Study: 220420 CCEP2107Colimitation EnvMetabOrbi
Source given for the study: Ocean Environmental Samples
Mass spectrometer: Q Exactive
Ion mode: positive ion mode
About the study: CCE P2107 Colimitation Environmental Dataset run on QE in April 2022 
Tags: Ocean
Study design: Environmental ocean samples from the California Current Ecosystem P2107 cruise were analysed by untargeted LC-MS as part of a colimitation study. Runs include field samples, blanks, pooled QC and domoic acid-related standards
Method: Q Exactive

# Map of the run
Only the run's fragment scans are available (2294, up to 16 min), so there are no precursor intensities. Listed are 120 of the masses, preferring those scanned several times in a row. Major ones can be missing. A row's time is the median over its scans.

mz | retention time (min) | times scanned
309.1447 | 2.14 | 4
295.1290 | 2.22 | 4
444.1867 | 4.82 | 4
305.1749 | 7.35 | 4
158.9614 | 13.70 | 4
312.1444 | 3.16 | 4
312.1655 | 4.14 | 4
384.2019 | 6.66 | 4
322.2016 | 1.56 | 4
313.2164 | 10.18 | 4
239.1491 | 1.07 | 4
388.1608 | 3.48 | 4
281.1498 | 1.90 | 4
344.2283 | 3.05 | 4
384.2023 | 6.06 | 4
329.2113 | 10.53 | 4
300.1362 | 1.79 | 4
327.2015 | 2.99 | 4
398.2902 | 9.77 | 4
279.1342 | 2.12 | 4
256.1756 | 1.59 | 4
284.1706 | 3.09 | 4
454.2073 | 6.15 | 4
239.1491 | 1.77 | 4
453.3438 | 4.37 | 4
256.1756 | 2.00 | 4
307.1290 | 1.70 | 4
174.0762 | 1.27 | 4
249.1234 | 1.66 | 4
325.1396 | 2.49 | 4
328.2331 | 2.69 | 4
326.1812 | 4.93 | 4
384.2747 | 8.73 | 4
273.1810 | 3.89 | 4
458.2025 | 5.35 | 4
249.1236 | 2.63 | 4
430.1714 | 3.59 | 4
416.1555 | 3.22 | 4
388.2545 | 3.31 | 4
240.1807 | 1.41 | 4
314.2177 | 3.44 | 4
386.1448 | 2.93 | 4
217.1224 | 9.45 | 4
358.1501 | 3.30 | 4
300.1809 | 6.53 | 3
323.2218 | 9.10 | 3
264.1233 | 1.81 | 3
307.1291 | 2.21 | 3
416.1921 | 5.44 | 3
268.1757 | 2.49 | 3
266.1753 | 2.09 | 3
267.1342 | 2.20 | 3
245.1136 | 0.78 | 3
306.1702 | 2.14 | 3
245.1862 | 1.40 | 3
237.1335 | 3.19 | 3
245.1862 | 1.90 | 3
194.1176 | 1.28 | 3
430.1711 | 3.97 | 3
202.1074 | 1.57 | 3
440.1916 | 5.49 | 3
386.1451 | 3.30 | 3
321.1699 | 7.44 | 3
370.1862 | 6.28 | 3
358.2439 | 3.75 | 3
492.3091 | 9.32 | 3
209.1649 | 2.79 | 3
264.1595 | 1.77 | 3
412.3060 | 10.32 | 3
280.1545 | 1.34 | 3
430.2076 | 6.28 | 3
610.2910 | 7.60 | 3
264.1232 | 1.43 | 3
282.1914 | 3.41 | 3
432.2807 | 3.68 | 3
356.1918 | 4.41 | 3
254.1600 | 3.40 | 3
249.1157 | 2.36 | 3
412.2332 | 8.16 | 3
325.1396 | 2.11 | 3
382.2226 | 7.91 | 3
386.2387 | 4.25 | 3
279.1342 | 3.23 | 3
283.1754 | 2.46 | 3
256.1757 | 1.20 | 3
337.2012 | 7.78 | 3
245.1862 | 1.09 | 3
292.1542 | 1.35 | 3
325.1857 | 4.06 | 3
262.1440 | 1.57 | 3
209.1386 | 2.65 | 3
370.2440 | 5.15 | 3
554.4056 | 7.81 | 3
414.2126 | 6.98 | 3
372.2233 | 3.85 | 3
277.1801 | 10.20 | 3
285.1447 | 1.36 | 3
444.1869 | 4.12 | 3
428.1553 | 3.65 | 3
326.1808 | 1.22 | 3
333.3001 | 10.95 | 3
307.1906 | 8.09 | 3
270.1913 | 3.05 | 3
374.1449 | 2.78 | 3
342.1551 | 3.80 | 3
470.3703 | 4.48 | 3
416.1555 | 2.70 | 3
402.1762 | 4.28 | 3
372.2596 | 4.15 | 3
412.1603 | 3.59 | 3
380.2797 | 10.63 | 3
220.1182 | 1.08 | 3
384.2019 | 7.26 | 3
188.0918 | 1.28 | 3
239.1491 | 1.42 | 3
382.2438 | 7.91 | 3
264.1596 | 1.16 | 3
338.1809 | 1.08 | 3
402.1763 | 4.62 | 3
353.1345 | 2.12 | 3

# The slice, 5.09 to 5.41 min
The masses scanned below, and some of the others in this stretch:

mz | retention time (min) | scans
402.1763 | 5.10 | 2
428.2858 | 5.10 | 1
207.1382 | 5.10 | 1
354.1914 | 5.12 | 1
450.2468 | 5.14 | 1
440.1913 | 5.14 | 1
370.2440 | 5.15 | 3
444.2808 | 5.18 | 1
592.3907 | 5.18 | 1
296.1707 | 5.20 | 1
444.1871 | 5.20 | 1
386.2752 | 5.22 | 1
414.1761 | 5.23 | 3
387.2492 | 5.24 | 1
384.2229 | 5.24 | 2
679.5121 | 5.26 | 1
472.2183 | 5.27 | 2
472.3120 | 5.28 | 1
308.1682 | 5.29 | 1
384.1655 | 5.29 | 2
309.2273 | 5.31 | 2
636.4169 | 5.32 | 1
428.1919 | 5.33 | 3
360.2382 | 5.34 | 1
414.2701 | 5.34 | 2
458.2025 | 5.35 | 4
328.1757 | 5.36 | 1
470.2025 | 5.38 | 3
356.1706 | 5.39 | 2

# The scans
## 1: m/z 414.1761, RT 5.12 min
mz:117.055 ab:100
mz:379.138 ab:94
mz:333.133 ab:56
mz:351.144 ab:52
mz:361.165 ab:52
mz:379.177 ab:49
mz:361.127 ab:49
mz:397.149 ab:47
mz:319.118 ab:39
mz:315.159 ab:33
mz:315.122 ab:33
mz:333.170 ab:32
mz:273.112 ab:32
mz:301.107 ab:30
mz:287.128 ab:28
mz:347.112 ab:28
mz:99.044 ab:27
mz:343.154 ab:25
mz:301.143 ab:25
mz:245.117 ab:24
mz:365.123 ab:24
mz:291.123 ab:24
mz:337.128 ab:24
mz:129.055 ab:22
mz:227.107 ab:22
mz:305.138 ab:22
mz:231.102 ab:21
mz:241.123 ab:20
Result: C19H28NO9+; most likely C19H24O9 as [M+NH4]+. No structure assigned. Confidence 0.97.
Annotated peaks: 397.149 C19H25O9+ | 379.138 C19H23O8+ | 365.123 C18H21O8+ | 351.144 C18H23O7+ | 347.112 C18H19O7+ | 337.128 C17H21O7+ | 333.133 C18H21O6+ | 319.118 C17H19O6+ | 315.122 C18H19O5+ | 305.138 C17H21O5+ | 301.143 C18H21O4+ | 301.107 C17H17O5+ | 291.123 C16H19O5+ | 287.128 C17H19O4+ | 273.112 C16H17O4+ | 245.117 C15H17O3+ | 241.123 C16H17O2+ | 231.102 C14H15O3+ | 227.107 C15H15O2+ | 129.055 C6H9O3+ | 117.055 C5H9O3+ | 99.044 C5H7O2+

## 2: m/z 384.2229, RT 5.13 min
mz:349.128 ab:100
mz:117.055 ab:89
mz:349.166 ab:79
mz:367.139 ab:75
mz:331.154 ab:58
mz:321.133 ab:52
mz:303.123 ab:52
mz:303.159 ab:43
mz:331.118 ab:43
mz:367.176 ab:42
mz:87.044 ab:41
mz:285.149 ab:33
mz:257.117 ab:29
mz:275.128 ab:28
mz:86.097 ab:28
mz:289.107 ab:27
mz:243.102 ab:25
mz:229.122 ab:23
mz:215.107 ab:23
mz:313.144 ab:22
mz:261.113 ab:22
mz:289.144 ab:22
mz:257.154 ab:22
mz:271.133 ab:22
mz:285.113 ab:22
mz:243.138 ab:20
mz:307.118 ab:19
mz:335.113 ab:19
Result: Best ion formula, uncertain: C16H34NO9+. Some main peaks are unassigned, so the spectrum may be mixed.

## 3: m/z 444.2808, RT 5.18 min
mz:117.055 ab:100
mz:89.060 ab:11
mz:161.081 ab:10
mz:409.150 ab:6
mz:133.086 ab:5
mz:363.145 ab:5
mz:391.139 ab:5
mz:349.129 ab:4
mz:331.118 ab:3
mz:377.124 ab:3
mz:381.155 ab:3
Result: C19H42NO10+; most likely C19H38O10 as [M+NH4]+. No structure assigned. Confidence 0.99.
Annotated peaks: 161.081 C7H13O4+ | 133.086 C6H13O3+ | 117.055 C5H9O3+ | 89.060 C4H9O2+

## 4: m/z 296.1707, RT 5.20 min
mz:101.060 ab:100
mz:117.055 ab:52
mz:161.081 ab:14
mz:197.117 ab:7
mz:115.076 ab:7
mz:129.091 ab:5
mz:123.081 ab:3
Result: C12H26NO7+; most likely C12H22O7 as [M+NH4]+. No structure assigned. Confidence 0.92.
Annotated peaks: 197.117 C11H17O3+ | 161.081 C7H13O4+ | 129.091 C7H13O2+ | 117.055 C5H9O3+ | 115.076 C6H11O2+ | 101.060 C5H9O2+

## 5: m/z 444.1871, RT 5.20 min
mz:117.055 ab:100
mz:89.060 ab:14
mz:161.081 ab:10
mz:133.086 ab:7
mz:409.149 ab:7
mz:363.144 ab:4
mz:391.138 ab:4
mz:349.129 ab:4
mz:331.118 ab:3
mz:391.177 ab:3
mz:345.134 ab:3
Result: C20H30NO10+; most likely C20H26O10 as [M+NH4]+. No structure assigned. A better scan would help confirm this. Confidence 0.93.
Annotated peaks: 409.149 C20H25O9+ | 391.138 C20H23O8+ | 363.144 C19H23O7+ | 161.081 C7H13O4+ | 133.086 C6H13O3+ | 117.055 C5H9O3+ | 89.060 C4H9O2+

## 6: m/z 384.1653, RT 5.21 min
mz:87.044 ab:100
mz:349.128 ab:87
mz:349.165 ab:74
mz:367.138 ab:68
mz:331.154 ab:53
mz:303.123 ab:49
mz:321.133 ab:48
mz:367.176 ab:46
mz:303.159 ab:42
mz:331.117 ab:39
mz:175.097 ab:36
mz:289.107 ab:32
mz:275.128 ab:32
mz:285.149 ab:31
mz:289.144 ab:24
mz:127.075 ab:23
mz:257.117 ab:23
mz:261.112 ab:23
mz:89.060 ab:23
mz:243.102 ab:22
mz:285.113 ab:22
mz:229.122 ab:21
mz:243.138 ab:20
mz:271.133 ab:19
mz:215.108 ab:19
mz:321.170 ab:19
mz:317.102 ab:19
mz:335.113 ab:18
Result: C18H26NO8+; most likely C18H22O8 as [M+NH4]+. No structure assigned. Confidence 0.96.
Annotated peaks: 367.138 C18H23O8+ | 349.128 C18H21O7+ | 335.113 C17H19O7+ | 331.117 C18H19O6+ | 321.133 C17H21O6+ | 317.102 C17H17O6+ | 303.123 C17H19O5+ | 289.144 C17H21O4+ | 289.107 C16H17O5+ | 285.113 C17H17O4+ | 275.128 C16H19O4+ | 271.133 C17H19O3+ | 261.112 C15H17O4+ | 257.117 C16H17O3+ | 243.138 C16H19O2+ | 243.102 C15H15O3+ | 229.122 C15H17O2+ | 215.108 C14H15O2+ | 175.097 C8H15O4+ | 127.075 C7H11O2+ | 89.060 C4H9O2+ | 87.044 C4H7O2+

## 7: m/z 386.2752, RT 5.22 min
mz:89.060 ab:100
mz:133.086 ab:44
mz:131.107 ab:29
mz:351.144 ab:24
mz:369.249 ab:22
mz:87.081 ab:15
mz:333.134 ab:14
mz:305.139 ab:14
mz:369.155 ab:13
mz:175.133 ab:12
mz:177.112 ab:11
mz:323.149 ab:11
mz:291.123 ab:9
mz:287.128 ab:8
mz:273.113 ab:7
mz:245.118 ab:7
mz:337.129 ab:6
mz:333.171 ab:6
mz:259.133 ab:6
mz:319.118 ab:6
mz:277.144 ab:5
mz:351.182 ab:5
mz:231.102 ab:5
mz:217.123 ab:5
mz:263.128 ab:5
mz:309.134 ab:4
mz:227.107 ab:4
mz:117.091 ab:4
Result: C17H40NO8+; most likely C17H36O8 as [M+NH4]+. No structure assigned. Confidence 0.99.
Structure candidates for C17H36O8 [M+NH4]+, most likely first: CCCOCCOCCOCCOCCOCCOCCOCCO, p=27% | CC(C)OCCOCCOCCOCCOCCOCCOCCO, p=7% | other, p=66%
Annotated peaks: 369.249 C17H37O8+ | 177.112 C8H17O4+ | 175.133 C9H19O3+ | 133.086 C6H13O3+ | 131.107 C7H15O2+ | 117.091 C6H13O2+ | 89.060 C4H9O2+ | 87.081 C5H11O+

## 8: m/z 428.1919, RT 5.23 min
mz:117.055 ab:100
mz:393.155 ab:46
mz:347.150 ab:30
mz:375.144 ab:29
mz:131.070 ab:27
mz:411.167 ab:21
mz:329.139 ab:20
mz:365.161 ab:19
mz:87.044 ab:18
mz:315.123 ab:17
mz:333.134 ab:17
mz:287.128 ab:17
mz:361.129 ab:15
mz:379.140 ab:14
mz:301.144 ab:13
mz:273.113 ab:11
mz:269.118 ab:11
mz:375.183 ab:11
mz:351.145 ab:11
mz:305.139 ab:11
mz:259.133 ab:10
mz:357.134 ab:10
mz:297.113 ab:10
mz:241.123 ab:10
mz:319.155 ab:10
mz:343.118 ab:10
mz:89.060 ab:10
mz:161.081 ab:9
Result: C20H30NO9+; most likely C20H26O9 as [M+NH4]+. No structure assigned. Confidence 0.88.
Annotated peaks: 393.155 C20H25O8+ | 379.140 C19H23O8+ | 375.144 C20H23O7+ | 365.161 C19H25O7+ | 361.129 C19H21O7+ | 357.134 C20H21O6+ | 351.145 C18H23O7+ | 347.150 C19H23O6+ | 343.118 C19H19O6+ | 333.134 C18H21O6+ | 329.139 C19H21O5+ | 319.155 C18H23O5+ | 315.123 C18H19O5+ | 305.139 C17H21O5+ | 301.144 C18H21O4+ | 297.113 C18H17O4+ | 287.128 C17H19O4+ | 269.118 C17H17O3+ | 259.133 C16H19O3+ | 161.081 C7H13O4+ | 131.070 C6H11O3+ | 117.055 C5H9O3+ | 89.060 C4H9O2+ | 87.044 C4H7O2+

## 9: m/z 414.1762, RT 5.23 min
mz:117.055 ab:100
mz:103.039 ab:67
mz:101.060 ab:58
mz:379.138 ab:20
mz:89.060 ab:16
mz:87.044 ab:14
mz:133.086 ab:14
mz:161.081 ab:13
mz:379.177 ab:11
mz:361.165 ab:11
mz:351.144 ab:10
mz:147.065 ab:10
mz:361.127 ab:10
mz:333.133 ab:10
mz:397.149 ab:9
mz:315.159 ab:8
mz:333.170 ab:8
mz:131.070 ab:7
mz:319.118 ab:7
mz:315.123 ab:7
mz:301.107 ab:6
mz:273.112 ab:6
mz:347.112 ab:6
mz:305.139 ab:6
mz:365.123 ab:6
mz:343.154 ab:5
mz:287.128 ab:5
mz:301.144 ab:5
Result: C19H28NO9+; most likely C19H24O9 as [M+NH4]+. No structure assigned. A better scan would help confirm this. Confidence 0.93.
Annotated peaks: 397.149 C19H25O9+ | 379.138 C19H23O8+ | 365.123 C18H21O8+ | 351.144 C18H23O7+ | 347.112 C18H19O7+ | 333.133 C18H21O6+ | 319.118 C17H19O6+ | 315.123 C18H19O5+ | 305.139 C17H21O5+ | 301.144 C18H21O4+ | 301.107 C17H17O5+ | 287.128 C17H19O4+ | 273.112 C16H17O4+ | 161.081 C7H13O4+ | 147.065 C6H11O4+ | 133.086 C6H13O3+ | 131.070 C6H11O3+ | 117.055 C5H9O3+ | 103.039 C4H7O3+ | 101.060 C5H9O2+ | 89.060 C4H9O2+ | 87.044 C4H7O2+

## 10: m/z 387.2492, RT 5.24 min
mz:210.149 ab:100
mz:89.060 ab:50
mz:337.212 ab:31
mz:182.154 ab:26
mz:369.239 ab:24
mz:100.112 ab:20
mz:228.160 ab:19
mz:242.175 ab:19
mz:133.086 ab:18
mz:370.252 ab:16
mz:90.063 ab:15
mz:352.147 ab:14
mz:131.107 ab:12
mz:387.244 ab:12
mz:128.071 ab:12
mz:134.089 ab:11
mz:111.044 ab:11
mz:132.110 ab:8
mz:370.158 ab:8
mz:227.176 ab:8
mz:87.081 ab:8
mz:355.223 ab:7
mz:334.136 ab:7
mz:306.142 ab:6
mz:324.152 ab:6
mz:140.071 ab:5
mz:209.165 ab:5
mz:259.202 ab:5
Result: C19H35N2O6+; most likely C19H34N2O6 as [M+H]+. No structure assigned. Confidence 0.92.
Annotated peaks: 369.239 C19H33N2O5+ | 355.223 C18H31N2O5+ | 337.212 C18H29N2O4+ | 259.202 C13H27N2O3+ | 242.175 C13H24NO3+ | 228.160 C12H22NO3+ | 227.176 C12H23N2O2+ | 210.149 C12H20NO2+ | 209.165 C12H21N2O+ | 182.154 C11H20NO+ | 140.071 C7H10NO2+ | 133.086 C6H13O3+ | 131.107 C7H15O2+ | 128.071 C6H10NO2+ | 111.044 C6H7O2+ | 100.112 C6H14N+ | 89.060 C4H9O2+ | 87.081 C5H11O+

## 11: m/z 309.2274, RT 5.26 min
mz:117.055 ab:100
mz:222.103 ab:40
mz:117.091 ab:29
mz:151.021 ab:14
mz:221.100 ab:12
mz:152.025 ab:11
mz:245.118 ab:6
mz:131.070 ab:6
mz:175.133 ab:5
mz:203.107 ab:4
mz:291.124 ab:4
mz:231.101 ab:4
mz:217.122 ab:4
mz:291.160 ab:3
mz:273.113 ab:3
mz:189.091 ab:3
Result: C15H33O6+; most likely C15H32O6 as [M+H]+. No structure assigned. Confidence 0.95.
Structure candidates for C15H32O6 [M+H]+, most likely first: PPG (5), CC(O)COC(C)COC(C)COC(C)COC(C)CO, p=10% | other, p=90%
Annotated peaks: 175.133 C9H19O3+ | 131.070 C6H11O3+ | 117.091 C6H13O2+ | 117.055 C5H9O3+

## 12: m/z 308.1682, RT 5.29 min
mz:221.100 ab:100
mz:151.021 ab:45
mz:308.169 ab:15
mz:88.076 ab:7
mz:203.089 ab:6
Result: The ion is C17H26NO2S+. Confidence 0.97.
Annotated peaks: 308.169 precursor | 221.100 C13H17OS+ | 203.089 C13H15S+ | 151.021 C8H7OS+ | 88.076 C4H10NO+

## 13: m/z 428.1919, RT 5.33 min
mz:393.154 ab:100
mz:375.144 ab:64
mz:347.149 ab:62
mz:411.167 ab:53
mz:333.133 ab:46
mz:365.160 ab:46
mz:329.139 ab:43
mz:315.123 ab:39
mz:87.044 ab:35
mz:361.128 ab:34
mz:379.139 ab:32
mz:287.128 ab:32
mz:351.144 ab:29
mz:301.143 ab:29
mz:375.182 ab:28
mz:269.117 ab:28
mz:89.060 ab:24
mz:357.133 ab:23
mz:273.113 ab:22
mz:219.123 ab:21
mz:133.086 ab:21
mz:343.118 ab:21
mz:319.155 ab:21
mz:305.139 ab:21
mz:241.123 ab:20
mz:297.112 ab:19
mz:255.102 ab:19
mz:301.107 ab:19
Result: C20H30NO9+; most likely C20H26O9 as [M+NH4]+. No structure assigned. Confidence 0.99.
Annotated peaks: 393.154 C20H25O8+ | 379.139 C19H23O8+ | 375.144 C20H23O7+ | 365.160 C19H25O7+ | 361.128 C19H21O7+ | 357.133 C20H21O6+ | 351.144 C18H23O7+ | 347.149 C19H23O6+ | 343.118 C19H19O6+ | 333.133 C18H21O6+ | 329.139 C19H21O5+ | 319.155 C18H23O5+ | 315.123 C18H19O5+ | 305.139 C17H21O5+ | 301.143 C18H21O4+ | 301.107 C17H17O5+ | 297.112 C18H17O4+ | 287.128 C17H19O4+ | 269.117 C17H17O3+ | 219.123 C10H19O5+ | 133.086 C6H13O3+ | 89.060 C4H9O2+ | 87.044 C4H7O2+

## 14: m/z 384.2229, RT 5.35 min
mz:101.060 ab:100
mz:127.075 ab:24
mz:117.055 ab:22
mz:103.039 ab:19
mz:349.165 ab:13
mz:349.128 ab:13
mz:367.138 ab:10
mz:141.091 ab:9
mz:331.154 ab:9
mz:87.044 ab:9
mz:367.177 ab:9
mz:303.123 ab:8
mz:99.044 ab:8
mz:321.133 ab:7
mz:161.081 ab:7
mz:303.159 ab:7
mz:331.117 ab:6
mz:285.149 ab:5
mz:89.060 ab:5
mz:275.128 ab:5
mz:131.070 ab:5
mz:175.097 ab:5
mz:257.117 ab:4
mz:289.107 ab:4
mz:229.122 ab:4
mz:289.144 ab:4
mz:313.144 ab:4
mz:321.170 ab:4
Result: C16H34NO9+; most likely C16H30O9 as [M+NH4]+. No structure assigned. Confidence 0.96.
Annotated peaks: 175.097 C8H15O4+ | 161.081 C7H13O4+ | 141.091 C8H13O2+ | 131.070 C6H11O3+ | 127.075 C7H11O2+ | 117.055 C5H9O3+ | 103.039 C4H7O3+ | 101.060 C5H9O2+ | 99.044 C5H7O2+ | 89.060 C4H9O2+ | 87.044 C4H7O2+

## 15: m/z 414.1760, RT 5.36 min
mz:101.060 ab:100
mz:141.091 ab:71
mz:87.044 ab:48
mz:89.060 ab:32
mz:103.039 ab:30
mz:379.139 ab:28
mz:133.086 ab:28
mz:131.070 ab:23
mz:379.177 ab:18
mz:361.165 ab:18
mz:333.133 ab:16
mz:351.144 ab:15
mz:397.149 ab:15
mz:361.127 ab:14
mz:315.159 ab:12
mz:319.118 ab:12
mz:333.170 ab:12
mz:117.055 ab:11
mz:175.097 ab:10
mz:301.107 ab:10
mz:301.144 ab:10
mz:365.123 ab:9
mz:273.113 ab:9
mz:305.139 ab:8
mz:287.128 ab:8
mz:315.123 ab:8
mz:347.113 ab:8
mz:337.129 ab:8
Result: C19H28NO9+; most likely C19H24O9 as [M+NH4]+. No structure assigned. Confidence 0.98.
Annotated peaks: 397.149 C19H25O9+ | 379.139 C19H23O8+ | 365.123 C18H21O8+ | 351.144 C18H23O7+ | 347.113 C18H19O7+ | 337.129 C17H21O7+ | 333.133 C18H21O6+ | 319.118 C17H19O6+ | 315.123 C18H19O5+ | 305.139 C17H21O5+ | 301.144 C18H21O4+ | 301.107 C17H17O5+ | 287.128 C17H19O4+ | 273.113 C16H17O4+ | 175.097 C8H15O4+ | 141.091 C8H13O2+ | 133.086 C6H13O3+ | 131.070 C6H11O3+ | 117.055 C5H9O3+ | 103.039 C4H7O3+ | 101.060 C5H9O2+ | 89.060 C4H9O2+ | 87.044 C4H7O2+

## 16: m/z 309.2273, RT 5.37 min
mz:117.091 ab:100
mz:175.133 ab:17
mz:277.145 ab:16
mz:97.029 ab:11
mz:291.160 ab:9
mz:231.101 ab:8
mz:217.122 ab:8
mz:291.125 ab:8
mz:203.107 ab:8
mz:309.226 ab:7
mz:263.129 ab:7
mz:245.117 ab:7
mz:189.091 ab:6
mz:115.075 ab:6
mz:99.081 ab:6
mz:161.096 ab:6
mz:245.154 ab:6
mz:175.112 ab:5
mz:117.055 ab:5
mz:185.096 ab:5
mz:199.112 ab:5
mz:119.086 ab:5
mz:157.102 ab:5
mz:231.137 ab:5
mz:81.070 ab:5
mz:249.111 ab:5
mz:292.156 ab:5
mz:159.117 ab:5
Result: C15H33O6+; most likely C15H32O6 as [M+H]+. No structure assigned. Confidence 0.97.
Annotated peaks: 309.226 precursor | 175.133 C9H19O3+ | 161.096 C11H13O+ | 159.117 C12H15+ | 157.102 C12H13+ | 119.086 C9H11+ | 117.091 C6H13O2+ | 117.055 C5H9O3+ | 115.075 C6H11O2+ | 99.081 C6H11O+ | 97.029 C5H5O2+ | 81.070 C6H9+

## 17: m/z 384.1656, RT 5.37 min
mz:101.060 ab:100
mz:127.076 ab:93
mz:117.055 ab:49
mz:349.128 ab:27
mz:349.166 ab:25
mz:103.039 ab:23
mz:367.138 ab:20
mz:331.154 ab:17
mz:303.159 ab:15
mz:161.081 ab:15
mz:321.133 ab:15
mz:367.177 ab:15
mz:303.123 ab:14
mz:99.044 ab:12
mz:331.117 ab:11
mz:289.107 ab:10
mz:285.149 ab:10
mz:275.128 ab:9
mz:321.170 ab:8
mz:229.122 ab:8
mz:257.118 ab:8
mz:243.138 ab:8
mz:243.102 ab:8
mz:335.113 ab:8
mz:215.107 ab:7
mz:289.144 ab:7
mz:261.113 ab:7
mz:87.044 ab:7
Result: C18H26NO8+; most likely C18H22O8 as [M+NH4]+. No structure assigned. Confidence 0.97.
Annotated peaks: 367.138 C18H23O8+ | 349.128 C18H21O7+ | 335.113 C17H19O7+ | 331.117 C18H19O6+ | 321.133 C17H21O6+ | 303.123 C17H19O5+ | 289.144 C17H21O4+ | 289.107 C16H17O5+ | 275.128 C16H19O4+ | 261.113 C15H17O4+ | 257.118 C16H17O3+ | 243.138 C16H19O2+ | 243.102 C15H15O3+ | 229.122 C15H17O2+ | 215.107 C14H15O2+ | 161.081 C7H13O4+ | 127.076 C7H11O2+ | 117.055 C5H9O3+ | 103.039 C4H7O3+ | 101.060 C5H9O2+ | 99.044 C5H7O2+ | 87.044 C4H7O2+

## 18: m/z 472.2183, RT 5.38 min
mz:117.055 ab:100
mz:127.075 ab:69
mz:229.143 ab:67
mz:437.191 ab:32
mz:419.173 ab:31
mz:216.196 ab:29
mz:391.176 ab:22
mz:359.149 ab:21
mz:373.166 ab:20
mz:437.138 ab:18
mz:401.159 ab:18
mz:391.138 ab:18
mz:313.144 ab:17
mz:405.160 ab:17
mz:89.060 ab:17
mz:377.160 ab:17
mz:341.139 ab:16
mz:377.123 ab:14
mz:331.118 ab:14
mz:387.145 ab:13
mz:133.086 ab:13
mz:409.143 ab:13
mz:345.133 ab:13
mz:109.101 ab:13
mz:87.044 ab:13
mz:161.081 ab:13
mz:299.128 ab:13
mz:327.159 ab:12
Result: Best ion formula, uncertain: C22H34NO10+. Confidence 0.73.
Annotated peaks: 401.159 C22H25O7+ | 391.176 C21H27O7+ | 387.145 C21H23O7+ | 377.160 C20H25O7+ | 377.123 C19H21O8+ | 359.149 C20H23O6+ | 345.133 C19H21O6+ | 341.139 C20H21O5+ | 327.159 C20H23O4+ | 313.144 C19H21O4+ | 229.143 C12H21O4+ | 216.196 C12H26NO2+ | 161.081 C7H13O4+ | 133.086 C6H13O3+ | 127.075 C7H11O2+ | 117.055 C5H9O3+ | 109.101 C8H13+ | 89.060 C4H9O2+ | 87.044 C4H7O2+

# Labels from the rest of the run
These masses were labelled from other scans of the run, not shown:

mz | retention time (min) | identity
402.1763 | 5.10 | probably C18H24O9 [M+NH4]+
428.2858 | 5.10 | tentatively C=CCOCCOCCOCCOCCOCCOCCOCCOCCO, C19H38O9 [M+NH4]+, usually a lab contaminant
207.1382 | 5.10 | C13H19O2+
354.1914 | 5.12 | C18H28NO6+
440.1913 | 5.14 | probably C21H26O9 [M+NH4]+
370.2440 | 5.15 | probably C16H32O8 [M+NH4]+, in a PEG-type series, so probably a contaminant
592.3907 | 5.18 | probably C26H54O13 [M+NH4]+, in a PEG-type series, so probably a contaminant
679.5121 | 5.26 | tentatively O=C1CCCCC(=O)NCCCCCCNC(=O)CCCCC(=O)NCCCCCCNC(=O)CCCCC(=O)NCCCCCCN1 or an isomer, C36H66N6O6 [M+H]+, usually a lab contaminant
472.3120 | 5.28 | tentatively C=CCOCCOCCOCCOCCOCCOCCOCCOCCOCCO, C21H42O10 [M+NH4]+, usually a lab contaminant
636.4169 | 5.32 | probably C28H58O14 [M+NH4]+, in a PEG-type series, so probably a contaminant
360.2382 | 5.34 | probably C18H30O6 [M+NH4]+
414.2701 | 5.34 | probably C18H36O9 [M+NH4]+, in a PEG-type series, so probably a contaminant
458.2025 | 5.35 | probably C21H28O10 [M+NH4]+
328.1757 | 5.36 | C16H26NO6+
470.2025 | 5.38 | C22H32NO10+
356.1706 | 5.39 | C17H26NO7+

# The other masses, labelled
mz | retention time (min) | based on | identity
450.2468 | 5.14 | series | probably a PEG-type polymer or detergent, in a series 44.026 Da apart in neutral mass
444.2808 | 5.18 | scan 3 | probably C19H38O10 [M+NH4]+, in a PEG-type series, so probably a contaminant
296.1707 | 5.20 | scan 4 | probably C12H22O7 [M+NH4]+
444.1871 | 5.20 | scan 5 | probably C20H26O10 [M+NH4]+
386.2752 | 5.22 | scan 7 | probably C17H36O8 [M+NH4]+
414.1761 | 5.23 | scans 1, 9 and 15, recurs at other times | probably C19H24O9 [M+NH4]+ (perhaps background, or a peak's tail)
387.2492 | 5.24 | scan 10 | probably C19H34N2O6 [M+H]+
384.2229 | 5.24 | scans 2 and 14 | probably C16H30O9 [M+NH4]+
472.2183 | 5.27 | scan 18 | tentatively C22H34NO10+
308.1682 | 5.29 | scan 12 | C17H26NO2S+
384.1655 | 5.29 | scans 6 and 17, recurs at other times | probably C18H22O8 [M+NH4]+ (perhaps background, or a peak's tail)
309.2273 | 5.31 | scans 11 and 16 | probably C15H32O6 [M+H]+
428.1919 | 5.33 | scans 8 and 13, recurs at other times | probably C20H26O9 [M+NH4]+ (perhaps background, or a peak's tail)